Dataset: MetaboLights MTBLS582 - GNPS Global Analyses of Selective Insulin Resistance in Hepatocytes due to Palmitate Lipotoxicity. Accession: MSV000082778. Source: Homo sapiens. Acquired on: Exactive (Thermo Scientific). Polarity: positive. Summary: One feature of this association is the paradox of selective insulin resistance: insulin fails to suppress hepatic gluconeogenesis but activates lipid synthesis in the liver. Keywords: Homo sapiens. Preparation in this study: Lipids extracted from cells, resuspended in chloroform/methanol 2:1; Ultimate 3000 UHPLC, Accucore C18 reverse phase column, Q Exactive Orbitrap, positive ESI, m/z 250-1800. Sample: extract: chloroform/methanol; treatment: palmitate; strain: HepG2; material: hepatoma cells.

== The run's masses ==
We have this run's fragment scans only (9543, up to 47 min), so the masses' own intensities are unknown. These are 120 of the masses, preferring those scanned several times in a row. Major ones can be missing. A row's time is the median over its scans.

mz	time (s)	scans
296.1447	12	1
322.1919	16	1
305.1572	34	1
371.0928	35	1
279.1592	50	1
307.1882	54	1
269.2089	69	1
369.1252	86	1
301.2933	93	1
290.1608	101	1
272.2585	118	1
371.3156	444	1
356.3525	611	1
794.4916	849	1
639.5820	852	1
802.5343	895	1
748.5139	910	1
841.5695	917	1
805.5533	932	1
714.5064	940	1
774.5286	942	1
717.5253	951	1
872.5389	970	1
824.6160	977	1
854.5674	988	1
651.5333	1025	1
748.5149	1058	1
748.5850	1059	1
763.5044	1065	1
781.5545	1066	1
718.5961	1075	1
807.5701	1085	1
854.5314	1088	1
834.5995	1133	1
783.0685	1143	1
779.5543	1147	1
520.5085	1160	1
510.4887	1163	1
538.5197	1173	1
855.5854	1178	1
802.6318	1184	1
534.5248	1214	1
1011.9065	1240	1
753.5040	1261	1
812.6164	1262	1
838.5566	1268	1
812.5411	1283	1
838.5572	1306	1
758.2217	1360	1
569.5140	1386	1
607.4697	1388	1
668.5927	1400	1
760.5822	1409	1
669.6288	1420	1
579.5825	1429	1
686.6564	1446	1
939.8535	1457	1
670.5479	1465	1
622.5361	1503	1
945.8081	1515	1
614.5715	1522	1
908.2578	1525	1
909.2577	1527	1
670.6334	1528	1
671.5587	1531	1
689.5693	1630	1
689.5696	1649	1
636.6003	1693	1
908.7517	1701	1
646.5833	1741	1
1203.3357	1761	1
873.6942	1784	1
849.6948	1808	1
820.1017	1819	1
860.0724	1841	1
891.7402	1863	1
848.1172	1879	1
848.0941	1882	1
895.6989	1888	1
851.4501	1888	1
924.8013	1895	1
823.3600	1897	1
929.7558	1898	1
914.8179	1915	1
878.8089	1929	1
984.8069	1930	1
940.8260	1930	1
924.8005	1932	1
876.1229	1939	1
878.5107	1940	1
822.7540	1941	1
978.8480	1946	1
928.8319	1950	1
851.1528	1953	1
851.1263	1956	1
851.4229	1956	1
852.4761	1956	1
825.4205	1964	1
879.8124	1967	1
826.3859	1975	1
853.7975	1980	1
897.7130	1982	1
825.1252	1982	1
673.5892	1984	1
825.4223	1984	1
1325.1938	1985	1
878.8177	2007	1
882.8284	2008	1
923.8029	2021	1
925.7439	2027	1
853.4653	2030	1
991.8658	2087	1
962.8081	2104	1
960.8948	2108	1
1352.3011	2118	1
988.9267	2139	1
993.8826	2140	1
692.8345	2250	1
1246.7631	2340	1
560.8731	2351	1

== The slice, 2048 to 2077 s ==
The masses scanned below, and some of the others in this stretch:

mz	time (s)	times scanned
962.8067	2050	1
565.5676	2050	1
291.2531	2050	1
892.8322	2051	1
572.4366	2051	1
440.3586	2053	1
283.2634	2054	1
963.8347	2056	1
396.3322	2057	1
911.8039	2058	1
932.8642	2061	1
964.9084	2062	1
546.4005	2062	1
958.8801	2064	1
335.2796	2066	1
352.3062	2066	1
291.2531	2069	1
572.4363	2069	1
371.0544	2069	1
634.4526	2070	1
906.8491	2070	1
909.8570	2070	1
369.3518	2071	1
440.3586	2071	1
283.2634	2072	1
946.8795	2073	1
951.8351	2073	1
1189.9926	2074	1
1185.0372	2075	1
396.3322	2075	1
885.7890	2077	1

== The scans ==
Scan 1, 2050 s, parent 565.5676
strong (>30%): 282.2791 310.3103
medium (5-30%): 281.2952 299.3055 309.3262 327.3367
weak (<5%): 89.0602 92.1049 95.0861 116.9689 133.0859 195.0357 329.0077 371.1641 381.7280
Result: The ion is C36H73N2O2+.

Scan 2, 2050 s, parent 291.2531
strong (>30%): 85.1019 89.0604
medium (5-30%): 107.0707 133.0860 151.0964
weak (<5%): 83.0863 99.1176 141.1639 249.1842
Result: Ion C16H35O4+, likely [M+H]+ of C16H34O4; structure open. Class: Organooxygen compounds.
Peaks:
  151.0964 = C6H15O4+
  107.0707 = C4H11O3+
  85.1019 = C6H13+

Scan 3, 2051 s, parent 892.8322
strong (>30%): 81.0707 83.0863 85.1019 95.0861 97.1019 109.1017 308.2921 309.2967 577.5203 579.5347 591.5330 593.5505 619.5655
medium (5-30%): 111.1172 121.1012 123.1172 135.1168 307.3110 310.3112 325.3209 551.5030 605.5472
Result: triacylglycerol; TG 53:1; C56H106O6; [M+NH4]+.
Peaks:
  577.5203 = C37H69O4+
  310.3112 = C20H40NO+
  135.1168 = C10H15+
  123.1172 = C9H15+
  121.1012 = C9H13+
  111.1172 = C8H15+
  109.1017 = C8H13+
  97.1019 = C7H13+
  95.0861 = C7H11+
  85.1019 = C6H13+
  83.0863 = C6H11+
  81.0707 = C6H9+

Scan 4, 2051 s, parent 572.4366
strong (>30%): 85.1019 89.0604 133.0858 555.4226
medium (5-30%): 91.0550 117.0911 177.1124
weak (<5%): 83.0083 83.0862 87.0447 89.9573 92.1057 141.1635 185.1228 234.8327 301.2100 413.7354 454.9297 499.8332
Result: Ion C28H62NO10+, likely [M+NH4]+ of C28H58O10; structure open. Class: Organooxygen compounds.
Peaks:
  177.1124 = C8H17O4+
  133.0858 = C6H13O3+
  117.0911 = C6H13O2+
  91.0550 = C7H7+
  89.0604 = C4H9O2+
  85.1019 = C6H13+
Chance of each structure for C28H58O10 [M+NH4]+:
  CCCCCCCCCCOCCOCCOCCOCCOCCOCCOCCOCCOCCO (0.30)
  CC(C)CCCCCCCOCCOCCOCCOCCOCCOCCOCCOCCOCCO (0.05)
  not listed (0.65)

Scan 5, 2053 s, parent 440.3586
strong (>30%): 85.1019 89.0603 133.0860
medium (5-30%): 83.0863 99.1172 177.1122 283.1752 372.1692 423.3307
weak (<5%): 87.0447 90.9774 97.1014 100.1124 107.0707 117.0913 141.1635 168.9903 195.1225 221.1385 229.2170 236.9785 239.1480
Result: Ion C22H50NO7+, likely [M+NH4]+ of C22H46O7; structure open. Class: Organooxygen compounds.
Peaks:
  177.1122 = C8H17O4+
  133.0860 = C6H13O3+
  99.1172 = C7H15+
  89.0603 = C4H9O2+
  87.0447 = C4H7O2+
  85.1019 = C6H13+
  83.0863 = C6H11+
Chance of each structure for C22H46O7 [M+NH4]+:
  CCCCCCCCCCOCCOCCOCCOCCOCCOCCO (0.45)
  CC(C)CCCCCCCOCCOCCOCCOCCOCCOCCO (0.06)
  not listed (0.49)

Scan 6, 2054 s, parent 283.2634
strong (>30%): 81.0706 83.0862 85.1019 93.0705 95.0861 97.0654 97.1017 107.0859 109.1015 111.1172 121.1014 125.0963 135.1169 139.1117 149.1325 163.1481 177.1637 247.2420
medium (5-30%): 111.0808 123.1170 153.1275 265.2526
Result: The ion is C18H35O2+.
Peaks:
  153.1275 = C10H17O+
  149.1325 = C11H17+
  139.1117 = C9H15O+
  135.1169 = C10H15+
  125.0963 = C8H13O+
  123.1170 = C9H15+
  121.1014 = C9H13+
  111.1172 = C8H15+
  111.0808 = C7H11O+
  109.1015 = C8H13+
  107.0859 = C8H11+
  97.1017 = C7H13+
  97.0654 = C6H9O+
  95.0861 = C7H11+
  93.0705 = C7H9+
  85.1019 = C6H13+
  83.0862 = C6H11+
  81.0706 = C6H9+

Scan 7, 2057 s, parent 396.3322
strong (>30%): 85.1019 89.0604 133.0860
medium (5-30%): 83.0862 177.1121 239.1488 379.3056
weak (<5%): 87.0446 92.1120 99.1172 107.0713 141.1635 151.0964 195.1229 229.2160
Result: Ion C20H46NO6+, likely [M+NH4]+ of C20H42O6; structure open. Class: Organooxygen compounds.
Peaks:
  195.1229 = C8H19O5+
  177.1121 = C8H17O4+
  151.0964 = C6H15O4+
  133.0860 = C6H13O3+
  89.0604 = C4H9O2+
  85.1019 = C6H13+
  83.0862 = C6H11+
Chance of each structure for C20H42O6 [M+NH4]+:
  2-[2-[2-[2-(2-decoxyethoxy)ethoxy]ethoxy]ethoxy]ethanol, CCCCCCCCCCOCCOCCOCCOCCOCCO (0.52)
  CCCCC(C)CCCCOCCOCCOCCOCCOCCO (0.06)
  CCCCCCC(C)CCOCCOCCOCCOCCOCCO (0.05)
  CC(C)CCCCCCCOCCOCCOCCOCCOCCO (0.04)
  CCCCCC(C)CCCOCCOCCOCCOCCOCCO (0.04)
  not listed (0.29)

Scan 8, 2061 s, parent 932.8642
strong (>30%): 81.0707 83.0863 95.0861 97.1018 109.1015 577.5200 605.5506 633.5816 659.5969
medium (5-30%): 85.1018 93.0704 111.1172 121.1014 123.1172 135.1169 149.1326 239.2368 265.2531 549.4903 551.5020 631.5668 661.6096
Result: triacylglycerol; TG 56:2; C59H110O6; [M+NH4]+.
Peaks:
  631.5668 = C41H75O4+
  577.5200 = C37H69O4+
  549.4903 = C35H65O4+
  265.2531 = C18H33O+
  149.1326 = C11H17+
  135.1169 = C10H15+
  123.1172 = C9H15+
  121.1014 = C9H13+
  111.1172 = C8H15+
  109.1015 = C8H13+
  97.1018 = C7H13+
  95.0861 = C7H11+
  93.0704 = C7H9+
  85.1018 = C6H13+
  83.0863 = C6H11+
  81.0707 = C6H9+

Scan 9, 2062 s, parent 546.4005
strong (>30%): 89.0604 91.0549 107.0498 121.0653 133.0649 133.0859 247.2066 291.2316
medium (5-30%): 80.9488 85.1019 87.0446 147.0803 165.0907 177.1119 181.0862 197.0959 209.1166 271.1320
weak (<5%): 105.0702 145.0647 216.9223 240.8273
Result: Ion C29H56NO8+, likely [M+NH4]+ of C29H52O8; structure open.
Peaks:
  247.2066 = C17H27O+
  181.0862 = C10H13O3+
  165.0907 = C10H13O2+
  147.0803 = C10H11O+
  145.0647 = C10H9O+
  133.0649 = C9H9O+
  121.0653 = C8H9O+
  107.0498 = C7H7O+
  105.0702 = C8H9+
  91.0549 = C7H7+
  87.0446 = C4H7O2+
  85.1019 = C6H13+
Chance of each structure for C29H52O8 [M+NH4]+:
  CCCCCCCCCc1ccc(OCCOCCOCCOCCOCCOCCOCCO)cc1 (0.45)
  CCCCCCCCCc1ccccc1OCCOCCOCCOCCOCCOCCOCCO (0.21)
  not listed (0.34)

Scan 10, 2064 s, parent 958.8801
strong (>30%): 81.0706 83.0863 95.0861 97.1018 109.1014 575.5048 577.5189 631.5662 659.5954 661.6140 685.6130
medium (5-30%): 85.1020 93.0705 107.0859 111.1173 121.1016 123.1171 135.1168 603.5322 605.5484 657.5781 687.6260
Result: Level 3: TG 58:3 | C61H112O6 | [M+NH4]+.
Peaks:
  661.6140 = C43H81O4+
  575.5048 = C37H67O4+
  135.1168 = C10H15+
  123.1171 = C9H15+
  121.1016 = C9H13+
  111.1173 = C8H15+
  109.1014 = C8H13+
  107.0859 = C8H11+
  97.1018 = C7H13+
  95.0861 = C7H11+
  93.0705 = C7H9+
  85.1020 = C6H13+
  83.0863 = C6H11+
  81.0706 = C6H9+

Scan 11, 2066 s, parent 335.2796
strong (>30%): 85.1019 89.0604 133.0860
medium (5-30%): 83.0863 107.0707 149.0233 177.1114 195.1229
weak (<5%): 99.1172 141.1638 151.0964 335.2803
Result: Ion C18H39O5+, likely [M+H]+ of C18H38O5; structure open. Class: Organooxygen compounds.
Peaks:
  335.2803 = C18H39O5+ (precursor)
  195.1229 = C8H19O5+
  151.0964 = C6H15O4+
  107.0707 = C4H11O3+
  85.1019 = C6H13+
  83.0863 = C6H11+

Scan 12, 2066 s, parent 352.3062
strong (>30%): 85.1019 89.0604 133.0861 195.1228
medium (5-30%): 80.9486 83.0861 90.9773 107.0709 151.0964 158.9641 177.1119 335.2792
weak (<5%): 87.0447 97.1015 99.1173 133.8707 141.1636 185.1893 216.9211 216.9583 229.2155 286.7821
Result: Ion C18H42NO5+, likely [M+NH4]+ of C18H38O5; structure open. Class: Organooxygen compounds.
Peaks:
  195.1228 = C8H19O5+
  151.0964 = C6H15O4+
  141.1636 = C10H21+
  107.0709 = C4H11O3+
  85.1019 = C6H13+
  83.0861 = C6H11+
Chance of each structure for C18H38O5 [M+NH4]+:
  2-[2-[2-(2-decoxyethoxy)ethoxy]ethoxy]ethanol, CCCCCCCCCCOCCOCCOCCOCCO (0.20)
  2-[2-[2-[2-(8-methylnonoxy)ethoxy]ethoxy]ethoxy]ethanol, CC(C)CCCCCCCOCCOCCOCCOCCO (0.05)
  not listed (0.75)

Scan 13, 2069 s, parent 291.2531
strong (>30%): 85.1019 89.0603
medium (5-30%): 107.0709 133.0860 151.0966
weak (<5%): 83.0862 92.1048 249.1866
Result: Ion C16H35O4+, likely [M+H]+ of C16H34O4; structure open. Class: Organooxygen compounds.
Peaks:
  151.0966 = C6H15O4+
  107.0709 = C4H11O3+
  85.1019 = C6H13+

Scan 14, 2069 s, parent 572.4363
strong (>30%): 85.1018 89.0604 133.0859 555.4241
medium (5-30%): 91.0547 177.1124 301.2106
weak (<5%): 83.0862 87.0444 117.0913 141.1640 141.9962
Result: Ion C28H62NO10+, likely [M+NH4]+ of C28H58O10; structure open.
Peaks:
  177.1124 = C8H17O4+
  141.1640 = C10H21+
  133.0859 = C6H13O3+
  91.0547 = C7H7+
  89.0604 = C4H9O2+
  85.1018 = C6H13+
  83.0862 = C6H11+
Chance of each structure for C28H58O10 [M+NH4]+:
  CCCCCCCCCCOCCOCCOCCOCCOCCOCCOCCOCCOCCO (0.30)
  CC(C)CCCCCCCOCCOCCOCCOCCOCCOCCOCCOCCOCCO (0.05)
  not listed (0.65)

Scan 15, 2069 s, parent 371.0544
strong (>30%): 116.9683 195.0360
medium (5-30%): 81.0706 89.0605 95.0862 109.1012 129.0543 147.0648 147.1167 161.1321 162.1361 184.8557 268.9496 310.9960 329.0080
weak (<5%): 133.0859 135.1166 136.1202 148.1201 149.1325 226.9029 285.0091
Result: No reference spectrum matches. No confident formula. Low-mass fragments fit 109.1012 C8H13+, 95.0862 C7H11+, 89.0605 C4H9O2+, 81.0706 C6H9+.

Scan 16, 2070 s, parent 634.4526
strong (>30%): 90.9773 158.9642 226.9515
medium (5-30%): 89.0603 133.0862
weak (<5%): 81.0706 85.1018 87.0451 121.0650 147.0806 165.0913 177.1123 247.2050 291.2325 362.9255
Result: The ion is C33H64NO10+. Much of the strong signal is not assigned to this ion.

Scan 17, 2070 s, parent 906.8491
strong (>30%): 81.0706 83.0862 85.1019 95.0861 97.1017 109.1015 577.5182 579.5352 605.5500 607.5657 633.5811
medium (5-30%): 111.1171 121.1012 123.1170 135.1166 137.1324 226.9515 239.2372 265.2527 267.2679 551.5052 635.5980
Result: [M+NH4]+ of TG 54:1, C57H108O6 (rule-based lipid annotation).
Peaks:
  635.5980 = C41H79O4+
  579.5352 = C37H71O4+
  551.5052 = C35H67O4+
  239.2372 = C16H31O+
  137.1324 = C10H17+
  135.1166 = C10H15+
  123.1170 = C9H15+
  121.1012 = C9H13+
  111.1171 = C8H15+
  109.1015 = C8H13+
  97.1017 = C7H13+
  95.0861 = C7H11+
  85.1019 = C6H13+
  83.0862 = C6H11+
  81.0706 = C6H9+

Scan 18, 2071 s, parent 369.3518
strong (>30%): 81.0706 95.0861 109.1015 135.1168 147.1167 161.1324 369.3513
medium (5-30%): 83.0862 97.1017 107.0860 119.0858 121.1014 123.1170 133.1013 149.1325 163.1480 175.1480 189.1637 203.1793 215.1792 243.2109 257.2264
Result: The ion is C27H45+. Class: Steroids and steroid derivatives.
Peaks:
  369.3513 = C27H45+ (precursor)
  243.2109 = C18H27+
  189.1637 = C14H21+
  175.1480 = C13H19+
  163.1480 = C12H19+
  161.1324 = C12H17+
  149.1325 = C11H17+
  147.1167 = C11H15+
  135.1168 = C10H15+
  133.1013 = C10H13+
  123.1170 = C9H15+
  121.1014 = C9H13+
  119.0858 = C9H11+
  109.1015 = C8H13+
  107.0860 = C8H11+
  97.1017 = C7H13+
  95.0861 = C7H11+
  83.0862 = C6H11+
  81.0706 = C6H9+
Chance of each structure:
  Cholestan-3-One, CC(C)CCCC(C)C1CCC2C3CCC4CC(=O)CCC4(C)C3CCC12C as [M+H-H2O]+ (0.18)
  5-beta-cholestan-3-beta,6-beta-diol, CC(C)CCCC(C)C1CCC2C3CC(O)C4CC(O)CCC4(C)C3CCC12C as [M+H-2H2O]+ (0.07)
  5beta-cholestane-3alpha,7alpha-diol, CC(C)CCCC(C)C1CCC2C3C(O)CC4CC(O)CCC4(C)C3CCC12C as [M+H-2H2O]+ (0.06)
  5alpha-Hydroxycholesterol, CC(C)CCCC(C)C1CCC2C3CCC4(O)CC(O)CCC4(C)C3CCC12C as [M+H-2H2O]+ (0.06)
  CC(C)CCCC(C)C1CCC2C3CCC4CC(O)CC(O)C4(C)C3CCC12C as [M+H-2H2O]+ (0.05)
  not listed (0.58)

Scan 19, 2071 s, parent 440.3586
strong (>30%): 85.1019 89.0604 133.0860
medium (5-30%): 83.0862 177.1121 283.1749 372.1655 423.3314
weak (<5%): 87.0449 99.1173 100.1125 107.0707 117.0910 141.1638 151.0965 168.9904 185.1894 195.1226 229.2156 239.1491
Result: Ion C22H50NO7+, likely [M+NH4]+ of C22H46O7; structure open. Class: Organooxygen compounds.
Peaks:
  177.1121 = C8H17O4+
  141.1638 = C10H21+
  133.0860 = C6H13O3+
  99.1173 = C7H15+
  89.0604 = C4H9O2+
  85.1019 = C6H13+
  83.0862 = C6H11+
Chance of each structure for C22H46O7 [M+NH4]+:
  CCCCCCCCCCOCCOCCOCCOCCOCCOCCO (0.45)
  CC(C)CCCCCCCOCCOCCOCCOCCOCCOCCO (0.06)
  not listed (0.49)

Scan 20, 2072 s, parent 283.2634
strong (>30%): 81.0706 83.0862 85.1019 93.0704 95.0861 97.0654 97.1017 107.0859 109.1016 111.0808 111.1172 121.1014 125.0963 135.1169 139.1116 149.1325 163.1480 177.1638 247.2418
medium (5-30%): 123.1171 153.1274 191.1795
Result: The ion is C18H35O2+.
Peaks:
  153.1274 = C10H17O+
  149.1325 = C11H17+
  139.1116 = C9H15O+
  135.1169 = C10H15+
  125.0963 = C8H13O+
  123.1171 = C9H15+
  121.1014 = C9H13+
  111.1172 = C8H15+
  111.0808 = C7H11O+
  109.1016 = C8H13+
  107.0859 = C8H11+
  97.1017 = C7H13+
  97.0654 = C6H9O+
  95.0861 = C7H11+
  93.0704 = C7H9+
  85.1019 = C6H13+
  83.0862 = C6H11+
  81.0706 = C6H9+

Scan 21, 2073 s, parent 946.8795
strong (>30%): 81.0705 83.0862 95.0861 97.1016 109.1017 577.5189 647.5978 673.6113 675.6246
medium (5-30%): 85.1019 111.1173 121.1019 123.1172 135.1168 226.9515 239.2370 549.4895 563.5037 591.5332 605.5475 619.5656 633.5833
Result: Ion C60H116NO6+, likely [M+NH4]+ of C60H112O6; structure open. Class: Glycerolipids.
Peaks:
  647.5978 = C42H79O4+
  633.5833 = C41H77O4+
  549.4895 = C35H65O4+
  135.1168 = C10H15+
  123.1172 = C9H15+
  121.1019 = C9H13+
  111.1173 = C8H15+
  109.1017 = C8H13+
  97.1016 = C7H13+
  95.0861 = C7H11+
  85.1019 = C6H13+
  83.0862 = C6H11+
  81.0705 = C6H9+

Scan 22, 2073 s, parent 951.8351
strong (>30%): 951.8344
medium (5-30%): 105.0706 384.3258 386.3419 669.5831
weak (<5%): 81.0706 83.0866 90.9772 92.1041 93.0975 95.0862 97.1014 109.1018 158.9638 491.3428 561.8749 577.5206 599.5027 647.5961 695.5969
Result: Elutes with scan 21, and together they fit one molecule, C60H112O6, as [M+NH4]+ there and [M+Na]+ here. The ion is then C60H112NaO6+.
Peaks:
  951.8344 = C60H112NaO6+ (precursor)
  695.5969 = C44H80NaO4+
  647.5961 = C40H80NaO4+
  599.5027 = C37H68NaO4+
  109.1018 = C8H13+
  105.0706 = C8H9+
  97.1014 = C7H13+
  95.0862 = C7H11+
  83.0866 = C6H11+
  81.0706 = C6H9+

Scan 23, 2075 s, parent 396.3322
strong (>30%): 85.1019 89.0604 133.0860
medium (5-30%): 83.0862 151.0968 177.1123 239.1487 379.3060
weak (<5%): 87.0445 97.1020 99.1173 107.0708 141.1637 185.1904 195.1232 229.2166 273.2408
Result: Ion C20H46NO6+, likely [M+NH4]+ of C20H42O6; structure open. Class: Organooxygen compounds.
Peaks:
  379.3060 = C20H43O6+
  177.1123 = C8H17O4+
  151.0968 = C6H15O4+
  133.0860 = C6H13O3+
  107.0708 = C4H11O3+
  89.0604 = C4H9O2+
  85.1019 = C6H13+
  83.0862 = C6H11+
Chance of each structure for C20H42O6 [M+NH4]+:
  2-[2-[2-[2-(2-decoxyethoxy)ethoxy]ethoxy]ethoxy]ethanol, CCCCCCCCCCOCCOCCOCCOCCOCCO (0.52)
  CCCCC(C)CCCCOCCOCCOCCOCCOCCO (0.06)
  CCCCCCC(C)CCOCCOCCOCCOCCOCCO (0.05)
  CC(C)CCCCCCCOCCOCCOCCOCCOCCO (0.04)
  CCCCCC(C)CCCOCCOCCOCCOCCOCCO (0.04)
  not listed (0.29)

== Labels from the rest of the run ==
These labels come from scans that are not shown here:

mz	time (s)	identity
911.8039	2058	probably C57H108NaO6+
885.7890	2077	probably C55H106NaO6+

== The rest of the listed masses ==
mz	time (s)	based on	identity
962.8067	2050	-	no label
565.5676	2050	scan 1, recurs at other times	probably C36H73N2O2+ (perhaps background, or a peak's tail)
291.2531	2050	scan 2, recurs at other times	probably C16H34O4 [M+H]+ (perhaps background, or a peak's tail)
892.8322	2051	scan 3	TG 53:1, C56H106O6 [M+NH4]+
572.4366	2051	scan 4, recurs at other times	probably C28H58O10 [M+NH4]+ (perhaps background, or a peak's tail)
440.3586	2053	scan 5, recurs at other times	probably C22H46O7 [M+NH4]+ (perhaps background, or a peak's tail)
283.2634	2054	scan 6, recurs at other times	C18H35O2+ (perhaps background, or a peak's tail)
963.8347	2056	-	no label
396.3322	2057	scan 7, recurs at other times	probably C20H42O6 [M+NH4]+ (perhaps background, or a peak's tail)
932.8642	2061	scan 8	TG 56:2, C59H110O6 [M+NH4]+
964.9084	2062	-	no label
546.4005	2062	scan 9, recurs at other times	probably C29H52O8 [M+NH4]+ (perhaps background, or a peak's tail)
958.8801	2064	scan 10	TG 58:3, C61H112O6 [M+NH4]+
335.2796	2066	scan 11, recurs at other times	probably C18H38O5 [M+H]+ (perhaps background, or a peak's tail)
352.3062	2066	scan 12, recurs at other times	probably C18H38O5 [M+NH4]+ (perhaps background, or a peak's tail)
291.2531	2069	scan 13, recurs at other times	probably C16H34O4 [M+H]+ (perhaps background, or a peak's tail)
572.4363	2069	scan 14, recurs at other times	probably C28H58O10 [M+NH4]+ (perhaps background, or a peak's tail)
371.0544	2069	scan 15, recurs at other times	no label (perhaps background, or a peak's tail)
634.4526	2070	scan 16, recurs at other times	probably C33H64NO10+ (the spectrum may be mixed) (perhaps background, or a peak's tail)
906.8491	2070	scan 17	TG 54:1, C57H108O6 [M+NH4]+
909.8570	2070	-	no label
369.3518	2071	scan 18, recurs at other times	C27H45+ (perhaps background, or a peak's tail)
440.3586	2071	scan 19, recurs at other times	probably C22H46O7 [M+NH4]+ (perhaps background, or a peak's tail)
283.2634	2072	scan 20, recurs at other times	C18H35O2+ (perhaps background, or a peak's tail)
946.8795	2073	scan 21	probably C60H112O6 [M+NH4]+
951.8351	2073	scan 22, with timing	probably [M+Na]+ of the molecule that gives 946.8795 (C60H112O6)
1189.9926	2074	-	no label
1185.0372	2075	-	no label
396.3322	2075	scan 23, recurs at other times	probably C20H42O6 [M+NH4]+ (perhaps background, or a peak's tail)

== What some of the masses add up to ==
- At 2073 s, 2 masses probably come from one molecule, C60H112O6: 946.8795 [M+NH4]+ and 951.8351 [M+Na]+.